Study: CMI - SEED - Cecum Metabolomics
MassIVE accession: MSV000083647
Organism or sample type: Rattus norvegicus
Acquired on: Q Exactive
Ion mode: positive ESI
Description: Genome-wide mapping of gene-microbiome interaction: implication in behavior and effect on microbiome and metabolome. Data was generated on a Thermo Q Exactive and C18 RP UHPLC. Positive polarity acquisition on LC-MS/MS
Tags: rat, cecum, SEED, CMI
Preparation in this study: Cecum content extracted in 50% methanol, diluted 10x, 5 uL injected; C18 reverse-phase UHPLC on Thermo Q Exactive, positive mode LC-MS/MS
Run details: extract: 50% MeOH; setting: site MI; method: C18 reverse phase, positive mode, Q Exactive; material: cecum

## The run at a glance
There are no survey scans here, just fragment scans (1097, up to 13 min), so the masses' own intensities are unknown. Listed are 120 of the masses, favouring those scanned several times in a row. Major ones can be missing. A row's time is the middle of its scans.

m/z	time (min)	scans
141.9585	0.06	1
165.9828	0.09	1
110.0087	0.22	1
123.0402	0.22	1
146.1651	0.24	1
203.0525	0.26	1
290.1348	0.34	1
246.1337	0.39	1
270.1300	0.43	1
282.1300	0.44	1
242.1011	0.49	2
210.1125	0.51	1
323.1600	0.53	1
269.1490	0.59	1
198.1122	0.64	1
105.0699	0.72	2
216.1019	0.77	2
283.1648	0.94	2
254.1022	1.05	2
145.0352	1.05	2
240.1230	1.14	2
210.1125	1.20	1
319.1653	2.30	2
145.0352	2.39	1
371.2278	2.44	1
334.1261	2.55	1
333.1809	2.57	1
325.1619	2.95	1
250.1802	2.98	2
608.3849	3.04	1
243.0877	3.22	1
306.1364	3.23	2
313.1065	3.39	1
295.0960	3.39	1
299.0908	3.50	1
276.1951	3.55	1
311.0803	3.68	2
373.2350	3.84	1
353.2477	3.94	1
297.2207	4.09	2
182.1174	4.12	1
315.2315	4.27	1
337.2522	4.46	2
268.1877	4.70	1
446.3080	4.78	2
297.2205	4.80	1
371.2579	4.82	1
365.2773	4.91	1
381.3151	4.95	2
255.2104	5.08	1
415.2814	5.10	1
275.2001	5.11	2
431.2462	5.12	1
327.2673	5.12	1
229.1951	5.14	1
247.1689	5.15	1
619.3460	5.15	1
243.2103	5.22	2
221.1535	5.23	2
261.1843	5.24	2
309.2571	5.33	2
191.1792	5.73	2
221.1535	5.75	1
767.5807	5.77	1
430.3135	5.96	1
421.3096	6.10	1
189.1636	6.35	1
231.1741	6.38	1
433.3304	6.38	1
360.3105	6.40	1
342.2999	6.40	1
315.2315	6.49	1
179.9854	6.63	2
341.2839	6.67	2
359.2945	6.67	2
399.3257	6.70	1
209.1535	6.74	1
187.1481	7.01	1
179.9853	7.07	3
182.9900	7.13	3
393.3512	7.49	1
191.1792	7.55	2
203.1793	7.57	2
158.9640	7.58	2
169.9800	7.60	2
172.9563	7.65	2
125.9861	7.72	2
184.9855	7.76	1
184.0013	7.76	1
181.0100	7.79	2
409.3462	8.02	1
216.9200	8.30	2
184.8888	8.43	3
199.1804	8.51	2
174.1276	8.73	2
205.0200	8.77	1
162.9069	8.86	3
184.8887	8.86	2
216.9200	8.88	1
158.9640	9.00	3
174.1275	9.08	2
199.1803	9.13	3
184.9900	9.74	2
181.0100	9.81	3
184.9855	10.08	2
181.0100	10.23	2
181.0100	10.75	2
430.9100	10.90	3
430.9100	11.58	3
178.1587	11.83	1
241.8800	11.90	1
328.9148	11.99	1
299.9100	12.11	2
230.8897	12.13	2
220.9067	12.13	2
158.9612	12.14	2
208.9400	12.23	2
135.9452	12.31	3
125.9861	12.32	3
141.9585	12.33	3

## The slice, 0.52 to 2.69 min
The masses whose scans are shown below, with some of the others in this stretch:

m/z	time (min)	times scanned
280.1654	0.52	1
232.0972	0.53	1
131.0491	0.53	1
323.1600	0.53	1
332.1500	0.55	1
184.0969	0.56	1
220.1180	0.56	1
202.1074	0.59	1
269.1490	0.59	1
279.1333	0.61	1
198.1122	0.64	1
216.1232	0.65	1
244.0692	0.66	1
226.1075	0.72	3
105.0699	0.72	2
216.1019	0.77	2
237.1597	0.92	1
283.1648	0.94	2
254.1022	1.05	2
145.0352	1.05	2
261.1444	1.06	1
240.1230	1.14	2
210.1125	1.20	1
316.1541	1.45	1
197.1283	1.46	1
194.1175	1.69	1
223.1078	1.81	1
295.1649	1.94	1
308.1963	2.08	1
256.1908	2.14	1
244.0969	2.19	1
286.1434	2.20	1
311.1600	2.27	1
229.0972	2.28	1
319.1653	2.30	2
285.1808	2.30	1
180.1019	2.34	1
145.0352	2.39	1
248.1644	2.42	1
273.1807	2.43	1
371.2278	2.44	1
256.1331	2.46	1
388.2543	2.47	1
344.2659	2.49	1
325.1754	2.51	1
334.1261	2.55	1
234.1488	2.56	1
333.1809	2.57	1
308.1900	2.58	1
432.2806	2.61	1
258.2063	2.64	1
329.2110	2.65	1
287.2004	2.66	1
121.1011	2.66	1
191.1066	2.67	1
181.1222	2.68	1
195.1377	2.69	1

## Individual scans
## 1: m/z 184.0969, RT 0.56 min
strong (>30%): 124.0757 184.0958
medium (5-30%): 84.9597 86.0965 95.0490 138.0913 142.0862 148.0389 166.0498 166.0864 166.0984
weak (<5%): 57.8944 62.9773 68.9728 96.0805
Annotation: The ion is C9H14NO3+. Confidence 1.00.
Peak assignments:
- 184.0958 C9H14NO3+ (precursor)
- 166.0864 C9H12NO2+ (loss of H2O)
- 142.0862 C7H12NO2+ (loss of C2H2O)
- 138.0913 C8H12NO+ (loss of CH2O2)
- 124.0757 C7H10NO+ (loss of C2H4O2)
- 96.0805 C6H10N+ (loss of C3H4O3)
- 95.0490 C6H7O+ (loss of C3H7NO2)
- 86.0965 C5H12N+ (loss of C4H2O3)

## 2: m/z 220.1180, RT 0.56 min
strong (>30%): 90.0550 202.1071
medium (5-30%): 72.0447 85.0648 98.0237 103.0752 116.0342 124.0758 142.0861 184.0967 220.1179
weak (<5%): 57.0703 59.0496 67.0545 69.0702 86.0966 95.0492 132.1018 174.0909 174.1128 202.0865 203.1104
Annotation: Level 2: pantothenic acid | C9H17NO5 | [M+H]+ | CC(C)(CO)C(O)C(=O)NCCC(=O)O. (Organic oxygen compounds > Organooxygen compounds).
Peak assignments:
- 220.1179 C9H18NO5+ (precursor)
- 202.1071 C9H16NO4+ (loss of H2O)
- 184.0967 C9H14NO3+ (loss of 2 H2O)
- 174.1128 C8H16NO3+ (loss of CH2O2)
- 142.0861 C7H12NO2+ (loss of C2H6O3)
- 124.0758 C7H10NO+
- 116.0342 C4H6NO3+
- 103.0752 C5H11O2+
- 98.0237 C4H4NO2+
- 95.0492 C6H7O+
- 90.0550 C3H8NO2+
- 86.0966 C5H12N+
- 85.0648 C5H9O+
- 72.0447 C3H6NO+
- 69.0702 C5H9+
- 67.0545 C5H7+
- 59.0496 C3H7O+
- 57.0703 C4H9+

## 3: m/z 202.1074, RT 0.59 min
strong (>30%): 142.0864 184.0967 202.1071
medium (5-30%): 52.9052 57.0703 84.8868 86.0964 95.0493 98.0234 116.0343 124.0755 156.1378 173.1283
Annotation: Elutes with scan 2, and the two masses fit one molecule, C9H17NO5, as [M+H]+ there and [M+H-H2O]+ here. So this ion is probably C9H16NO4+.
Peak assignments:
- 202.1071 C9H16NO4+ (precursor)
- 184.0967 C9H14NO3+ (loss of H2O)
- 142.0864 C7H12NO2+ (loss of C2H4O2)
- 124.0755 C7H10NO+ (loss of C2H6O3)
- 116.0343 C4H6NO3+ (loss of C5H10O)
- 98.0234 C4H4NO2+
- 95.0493 C6H7O+
- 86.0964 C5H12N+
- 57.0703 C4H9+

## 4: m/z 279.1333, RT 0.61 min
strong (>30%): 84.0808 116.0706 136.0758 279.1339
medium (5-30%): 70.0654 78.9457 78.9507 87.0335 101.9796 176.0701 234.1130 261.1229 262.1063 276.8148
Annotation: C14H18N2O4, [M+H]+: tyrosyl-proline or an isomer (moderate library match). O=C(O)C1CCCN1C(=O)C(N)Cc1ccc(O)cc1. Compound class: Carboxylic acids and derivatives.
Peak assignments:
- 279.1339 C14H19N2O4+ (precursor)
- 262.1063 C14H16NO4+ (loss of NH3)
- 234.1130 C13H16NO3+ (loss of CH3NO)
- 176.0701 C10H10NO2+
- 136.0758 C8H10NO+
- 116.0706 C5H10NO2+
- 84.0808 C5H10N+
- 70.0654 C4H8N+

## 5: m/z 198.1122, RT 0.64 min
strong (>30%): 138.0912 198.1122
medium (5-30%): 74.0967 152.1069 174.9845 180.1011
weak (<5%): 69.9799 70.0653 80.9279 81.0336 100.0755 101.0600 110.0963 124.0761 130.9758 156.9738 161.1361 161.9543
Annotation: The ion is C10H16NO3+. Confidence 1.00.
Peak assignments:
- 198.1122 C10H16NO3+ (precursor)
- 180.1011 C10H14NO2+ (loss of H2O)
- 152.1069 C9H14NO+ (loss of CH2O2)
- 138.0912 C8H12NO+ (loss of C2H4O2)
- 100.0755 C5H10NO+ (loss of C5H6O2)
- 81.0336 C5H5O+
- 74.0967 C4H12N+

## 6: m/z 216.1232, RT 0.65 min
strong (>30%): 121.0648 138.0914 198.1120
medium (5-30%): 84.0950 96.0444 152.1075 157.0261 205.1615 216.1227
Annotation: C10H18NO4+; most likely C10H17NO4 as [M+H]+. No structure assigned. Confidence 0.86.
Peak assignments:
- 216.1227 C10H18NO4+ (precursor)
- 198.1120 C10H16NO3+ (loss of H2O)
- 152.1075 C9H14NO+ (loss of CH2O2 + H2O)
- 138.0914 C8H12NO+ (loss of C2H6O3)
- 121.0648 C8H9O+
- 96.0444 C5H6NO+

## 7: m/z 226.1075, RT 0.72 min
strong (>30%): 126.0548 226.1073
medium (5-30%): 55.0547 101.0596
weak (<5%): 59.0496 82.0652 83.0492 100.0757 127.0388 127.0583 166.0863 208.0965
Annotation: The ion is C11H16NO4+. Confidence 0.99.
Peak assignments:
- 226.1073 C11H16NO4+ (precursor)
- 208.0965 C11H14NO3+ (loss of H2O)
- 166.0863 C9H12NO2+ (loss of C2H4O2)
- 127.0388 C6H7O3+ (loss of C5H9NO)
- 126.0548 C6H8NO2+
- 101.0596 C5H9O2+
- 83.0492 C5H7O+
- 82.0652 C5H8N+
- 59.0496 C3H7O+
- 55.0547 C4H7+

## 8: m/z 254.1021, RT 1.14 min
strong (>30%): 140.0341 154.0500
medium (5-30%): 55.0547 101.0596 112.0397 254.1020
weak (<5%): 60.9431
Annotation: The ion is C12H16NO5+. Confidence 0.99. Class: Pyridines and derivatives.
Peak assignments:
- 254.1020 C12H16NO5+ (precursor)
- 154.0500 C7H8NO3+
- 140.0341 C6H6NO3+
- 112.0397 C5H6NO2+
- 101.0596 C5H9O2+
- 55.0547 C4H7+

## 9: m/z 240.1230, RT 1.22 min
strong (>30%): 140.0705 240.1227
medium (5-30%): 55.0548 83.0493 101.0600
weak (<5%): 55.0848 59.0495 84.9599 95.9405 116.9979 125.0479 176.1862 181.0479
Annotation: The ion is C12H18NO4+. Confidence 0.99.
Possible structures for C12H17NO4 [M+H]+ (probability):
- CCc1c(O)c(=O)ccn1CCCCC(=O)O (in silico) 17%
- other 83%
Peak assignments:
- 240.1227 C12H18NO4+ (precursor)
- 140.0705 C7H10NO2+
- 101.0600 C5H9O2+
- 83.0493 C5H7O+
- 59.0495 C3H7O+
- 55.0548 C4H7+

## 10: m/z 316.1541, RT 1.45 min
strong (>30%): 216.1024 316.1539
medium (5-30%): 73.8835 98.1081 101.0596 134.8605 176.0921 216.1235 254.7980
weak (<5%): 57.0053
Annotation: The ion is C18H22NO4+. Confidence 0.98.
Peak assignments:
- 316.1539 C18H22NO4+ (precursor)
- 216.1235 C10H18NO4+
- 216.1024 C13H14NO2+
- 176.0921 C7H14NO4+
- 101.0596 C5H9O2+

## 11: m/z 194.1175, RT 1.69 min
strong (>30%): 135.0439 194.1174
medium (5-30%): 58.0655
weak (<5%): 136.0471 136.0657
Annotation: C11H16NO2+; most likely C11H15NO2 as [M+H]+. No structure assigned. Confidence 0.91.
Possible structures for C11H15NO2 [M+H]+ (probability):
- 1,3-Benzodioxolylbutanamine, CCC(N)Cc1ccc2c(c1)OCO2 20%
- 3-[[ethyl(methyl)amino]methyl]benzoic acid, CCN(C)Cc1cccc(C(=O)O)c1 4%
- other 76%
Peak assignments:
- 194.1174 C11H16NO2+ (precursor)
- 135.0439 C8H7O2+ (loss of C3H9N)
- 58.0655 C3H8N+

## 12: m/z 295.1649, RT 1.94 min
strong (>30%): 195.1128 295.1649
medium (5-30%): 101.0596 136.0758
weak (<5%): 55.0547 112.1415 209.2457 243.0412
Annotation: The ion is C15H23N2O4+. Confidence 1.00.
Peak assignments:
- 295.1649 C15H23N2O4+ (precursor)
- 195.1128 C10H15N2O2+
- 136.0758 C8H10NO+
- 101.0596 C5H9O2+
- 55.0547 C4H7+

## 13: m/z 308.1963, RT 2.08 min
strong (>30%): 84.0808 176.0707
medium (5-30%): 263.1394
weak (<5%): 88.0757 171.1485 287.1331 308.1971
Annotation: The ion is C16H26N3O3+. Confidence 0.98.
Peak assignments:
- 308.1971 C16H26N3O3+ (precursor)
- 263.1394 C14H19N2O3+ (loss of C2H7N)
- 176.0707 C10H10NO2+
- 171.1485 C9H19N2O+
- 84.0808 C5H10N+

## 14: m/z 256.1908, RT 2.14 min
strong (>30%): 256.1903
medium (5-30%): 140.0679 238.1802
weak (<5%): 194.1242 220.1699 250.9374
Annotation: The ion is C14H26NO3+. Confidence 0.96.
Possible structures for C14H25NO3 [M+H]+ (probability):
- C=C(C)C1CCC(C)(O)C([N+]2([O-])CCOCC2)C1 11%
- CCCC1C(=O)NC(C(C)=O)(C(O)C(C)C)C1C 5%
- other 84%
Peak assignments:
- 256.1903 C14H26NO3+ (precursor)
- 238.1802 C14H24NO2+ (loss of H2O)
- 220.1699 C14H22NO+ (loss of 2 H2O)

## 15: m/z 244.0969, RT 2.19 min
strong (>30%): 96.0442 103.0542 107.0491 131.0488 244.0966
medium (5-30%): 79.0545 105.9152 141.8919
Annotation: The ion is C14H14NO3+. Confidence 0.94. Class: Phenylpropanoic acids.
Peak assignments:
- 244.0966 C14H14NO3+ (precursor)
- 131.0488 C9H7O+
- 107.0491 C7H7O+
- 103.0542 C8H7+
- 96.0442 C5H6NO+
- 79.0545 C6H7+

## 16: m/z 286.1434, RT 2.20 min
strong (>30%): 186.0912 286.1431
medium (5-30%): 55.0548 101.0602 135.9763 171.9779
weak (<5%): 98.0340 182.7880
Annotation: The ion is C17H20NO3+. Confidence 1.00.
Peak assignments:
- 286.1431 C17H20NO3+ (precursor)
- 186.0912 C12H12NO+
- 101.0602 C5H9O2+
- 55.0548 C4H7+

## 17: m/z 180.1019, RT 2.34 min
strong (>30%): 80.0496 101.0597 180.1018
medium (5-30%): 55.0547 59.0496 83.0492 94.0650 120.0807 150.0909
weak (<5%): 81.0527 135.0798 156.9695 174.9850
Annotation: The ion is C10H14NO2+. Confidence 1.00.
Possible structures for C10H14NO2 [M]+ (probability):
- carboxybutylpyridinium, O=C(O)CCCC[n+]1ccccc1 29%
- other 71%
Peak assignments:
- 180.1018 C10H14NO2+ (precursor)
- 150.0909 C9H12NO+ (loss of CH2O)
- 120.0807 C8H10N+ (loss of C2H4O2)
- 101.0597 C5H9O2+ (loss of C5H5N)
- 94.0650 C6H8N+ (loss of C4H6O2)
- 83.0492 C5H7O+ (loss of C5H7NO)
- 80.0496 C5H6N+
- 59.0496 C3H7O+
- 55.0547 C4H7+

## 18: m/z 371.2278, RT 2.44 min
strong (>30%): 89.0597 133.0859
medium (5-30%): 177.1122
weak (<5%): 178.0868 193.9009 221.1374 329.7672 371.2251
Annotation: [M+H]+ of C16H34O9: Octaethylene glycol, OCCOCCOCCOCCOCCOCCOCCOCCO. Confidence 0.91. Class: Organooxygen compounds.
Possible structures for C16H34O9 [M+H]+ (probability):
- Octaethylene glycol, OCCOCCOCCOCCOCCOCCOCCOCCO 91%
- other 9%
Peak assignments:
- 371.2251 C16H35O9+ (precursor)
- 177.1122 C8H17O4+
- 133.0859 C6H13O3+
- 89.0597 C4H9O2+

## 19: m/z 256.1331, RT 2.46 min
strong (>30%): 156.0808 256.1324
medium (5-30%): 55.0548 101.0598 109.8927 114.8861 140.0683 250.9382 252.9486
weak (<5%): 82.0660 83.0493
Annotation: C16H18NO2+; most likely C16H18NO2 as [M]+. No structure assigned. Confidence 0.93. Class: Pyridines and derivatives.
Possible structures for C16H18NO2 [M]+ (probability):
- O=C(O)CCCC[n+]1ccc(-c2ccccc2)cc1 (in silico) 18%
- O=C(O)CCCC[n+]1cccc(-c2ccccc2)c1 (in silico) 3%
- other 79%
Peak assignments:
- 256.1324 C16H18NO2+ (precursor)
- 156.0808 C11H10N+
- 101.0598 C5H9O2+
- 83.0493 C5H7O+
- 82.0660 C5H8N+
- 55.0548 C4H7+

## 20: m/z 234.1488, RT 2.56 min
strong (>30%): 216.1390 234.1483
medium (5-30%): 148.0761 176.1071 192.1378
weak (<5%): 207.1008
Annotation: The ion is C14H20NO2+. Confidence 0.99.
Peak assignments:
- 234.1483 C14H20NO2+ (precursor)
- 216.1390 C14H18NO+ (loss of H2O)
- 192.1378 C12H18NO+ (loss of C2H2O)
- 176.1071 C11H14NO+ (loss of C3H6O)
- 148.0761 C9H10NO+ (loss of C5H10O)

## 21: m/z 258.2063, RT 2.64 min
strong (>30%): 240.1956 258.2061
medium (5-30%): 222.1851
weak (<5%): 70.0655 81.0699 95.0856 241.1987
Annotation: C14H28NO3+; most likely C14H27NO3 as [M+H]+. No structure assigned. Confidence 0.95.
Possible structures for C14H27NO3 [M+H]+ (probability):
- CC1NC(CCCCCCCC(=O)O)CCC1O 21%
- other 79%
Peak assignments:
- 258.2061 C14H28NO3+ (precursor)
- 240.1956 C14H26NO2+ (loss of H2O)
- 222.1851 C14H24NO+ (loss of 2 H2O)
- 95.0856 C7H11+
- 81.0699 C6H9+
- 70.0655 C4H8N+

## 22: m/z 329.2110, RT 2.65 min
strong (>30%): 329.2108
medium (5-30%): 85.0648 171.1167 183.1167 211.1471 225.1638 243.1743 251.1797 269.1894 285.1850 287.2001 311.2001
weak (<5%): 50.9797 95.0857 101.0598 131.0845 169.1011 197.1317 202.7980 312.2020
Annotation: The ion is C21H29O3+. Confidence 1.00.
Peak assignments:
- 329.2108 C21H29O3+ (precursor)
- 311.2001 C21H27O2+ (loss of H2O)
- 287.2001 C19H27O2+ (loss of C2H2O)
- 285.1850 C19H25O2+ (loss of C2H4O)
- 269.1894 C19H25O+ (loss of C2H4O2)
- 251.1797 C19H23+ (loss of C2H6O3)
- 243.1743 C17H23O+ (loss of C4H6O2)
- 225.1638 C17H21+
- 211.1471 C16H19+
- 197.1317 C15H17+
- 183.1167 C14H15+
- 171.1167 C13H15+
- 169.1011 C13H13+
- 101.0598 C5H9O2+
- 95.0857 C7H11+
- 85.0648 C5H9O+

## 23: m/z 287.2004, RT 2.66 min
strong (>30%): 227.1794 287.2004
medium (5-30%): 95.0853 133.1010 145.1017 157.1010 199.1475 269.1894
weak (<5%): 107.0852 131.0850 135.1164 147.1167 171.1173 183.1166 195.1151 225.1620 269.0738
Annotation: The ion is C19H27O2+. Confidence 0.99.
Peak assignments:
- 287.2004 C19H27O2+ (precursor)
- 269.1894 C19H25O+ (loss of H2O)
- 227.1794 C17H23+ (loss of C2H4O2)
- 199.1475 C15H19+ (loss of C4H8O2)
- 183.1166 C14H15+
- 171.1173 C13H15+
- 157.1010 C12H13+
- 147.1167 C11H15+
- 145.1017 C11H13+
- 135.1164 C10H15+
- 133.1010 C10H13+
- 131.0850 C10H11+
- 107.0852 C8H11+
- 95.0853 C7H11+

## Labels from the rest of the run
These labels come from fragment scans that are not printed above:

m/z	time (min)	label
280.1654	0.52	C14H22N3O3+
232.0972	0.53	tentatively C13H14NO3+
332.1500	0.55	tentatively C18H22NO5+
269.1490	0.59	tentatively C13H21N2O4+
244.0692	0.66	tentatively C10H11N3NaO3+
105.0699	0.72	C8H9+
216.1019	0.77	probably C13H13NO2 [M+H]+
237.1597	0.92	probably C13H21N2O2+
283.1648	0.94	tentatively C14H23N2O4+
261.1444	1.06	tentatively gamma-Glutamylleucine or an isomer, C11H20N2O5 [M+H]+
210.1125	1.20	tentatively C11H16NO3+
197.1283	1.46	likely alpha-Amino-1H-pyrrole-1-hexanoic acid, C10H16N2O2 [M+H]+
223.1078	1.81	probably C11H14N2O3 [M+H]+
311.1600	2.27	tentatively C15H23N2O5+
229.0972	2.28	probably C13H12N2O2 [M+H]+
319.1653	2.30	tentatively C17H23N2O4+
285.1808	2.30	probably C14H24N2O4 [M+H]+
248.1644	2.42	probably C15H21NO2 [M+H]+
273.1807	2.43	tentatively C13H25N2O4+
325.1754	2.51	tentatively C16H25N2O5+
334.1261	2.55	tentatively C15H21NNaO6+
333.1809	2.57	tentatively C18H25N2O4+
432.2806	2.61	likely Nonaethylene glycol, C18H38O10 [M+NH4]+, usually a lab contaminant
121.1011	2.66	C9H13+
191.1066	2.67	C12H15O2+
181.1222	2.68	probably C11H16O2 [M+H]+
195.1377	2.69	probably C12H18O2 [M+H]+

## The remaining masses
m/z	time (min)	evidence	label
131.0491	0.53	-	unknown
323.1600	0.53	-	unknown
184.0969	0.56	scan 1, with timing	probably [M+H-2H2O]+ of the molecule that gives 220.1180 (putatively pantothenic acid)
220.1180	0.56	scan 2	putatively pantothenic acid, C9H17NO5 [M+H]+
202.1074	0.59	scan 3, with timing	probably [M+H-H2O]+ of the molecule that gives 220.1180 (putatively pantothenic acid)
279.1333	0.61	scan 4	tentatively tyrosyl-proline or an isomer, C14H18N2O4 [M+H]+
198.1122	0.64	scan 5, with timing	probably [M+H-H2O]+ of the molecule that gives 216.1232 (C10H17NO4)
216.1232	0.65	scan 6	probably C10H17NO4 [M+H]+
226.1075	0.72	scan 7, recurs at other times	C11H16NO4+ (perhaps background, or a peak's tail)
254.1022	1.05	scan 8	C12H16NO5+
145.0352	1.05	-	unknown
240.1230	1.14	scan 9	C12H18NO4+
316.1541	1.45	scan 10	C18H22NO4+
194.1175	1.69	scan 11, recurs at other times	probably C11H15NO2 [M+H]+ (perhaps background, or a peak's tail)
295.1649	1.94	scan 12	C15H23N2O4+
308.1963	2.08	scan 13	C16H26N3O3+
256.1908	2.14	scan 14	C14H26NO3+
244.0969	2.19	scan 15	C14H14NO3+
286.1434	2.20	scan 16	C17H20NO3+
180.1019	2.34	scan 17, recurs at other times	C10H14NO2+ (perhaps background, or a peak's tail)
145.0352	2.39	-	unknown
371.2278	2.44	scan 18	Octaethylene glycol, C16H34O9 [M+H]+, usually a lab contaminant
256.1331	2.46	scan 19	probably C16H18NO2 [M]+
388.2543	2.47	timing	probably [M+NH4]+ of the molecule that gives 371.2278 (Octaethylene glycol), usually a lab contaminant
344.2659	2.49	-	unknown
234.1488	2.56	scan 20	C14H20NO2+
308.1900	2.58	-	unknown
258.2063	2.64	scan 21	probably C14H27NO3 [M+H]+
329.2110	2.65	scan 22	C21H29O3+
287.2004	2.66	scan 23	C19H27O2+

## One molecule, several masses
- At 0.56 min, 3 masses probably come from one molecule, putatively pantothenic acid (C9H17NO5): 220.1180 [M+H]+, 202.1074 [M+H-H2O]+ and 184.0969 [M+H-2H2O]+.
- At 0.65 min, 2 masses probably come from one molecule, C10H17NO4: 216.1232 [M+H]+ and 198.1122 [M+H-H2O]+.
- At 2.44 min, 2 masses probably come from one molecule, Octaethylene glycol (C16H34O9), usually a lab contaminant: 371.2278 [M+H]+ and 388.2543 [M+NH4]+.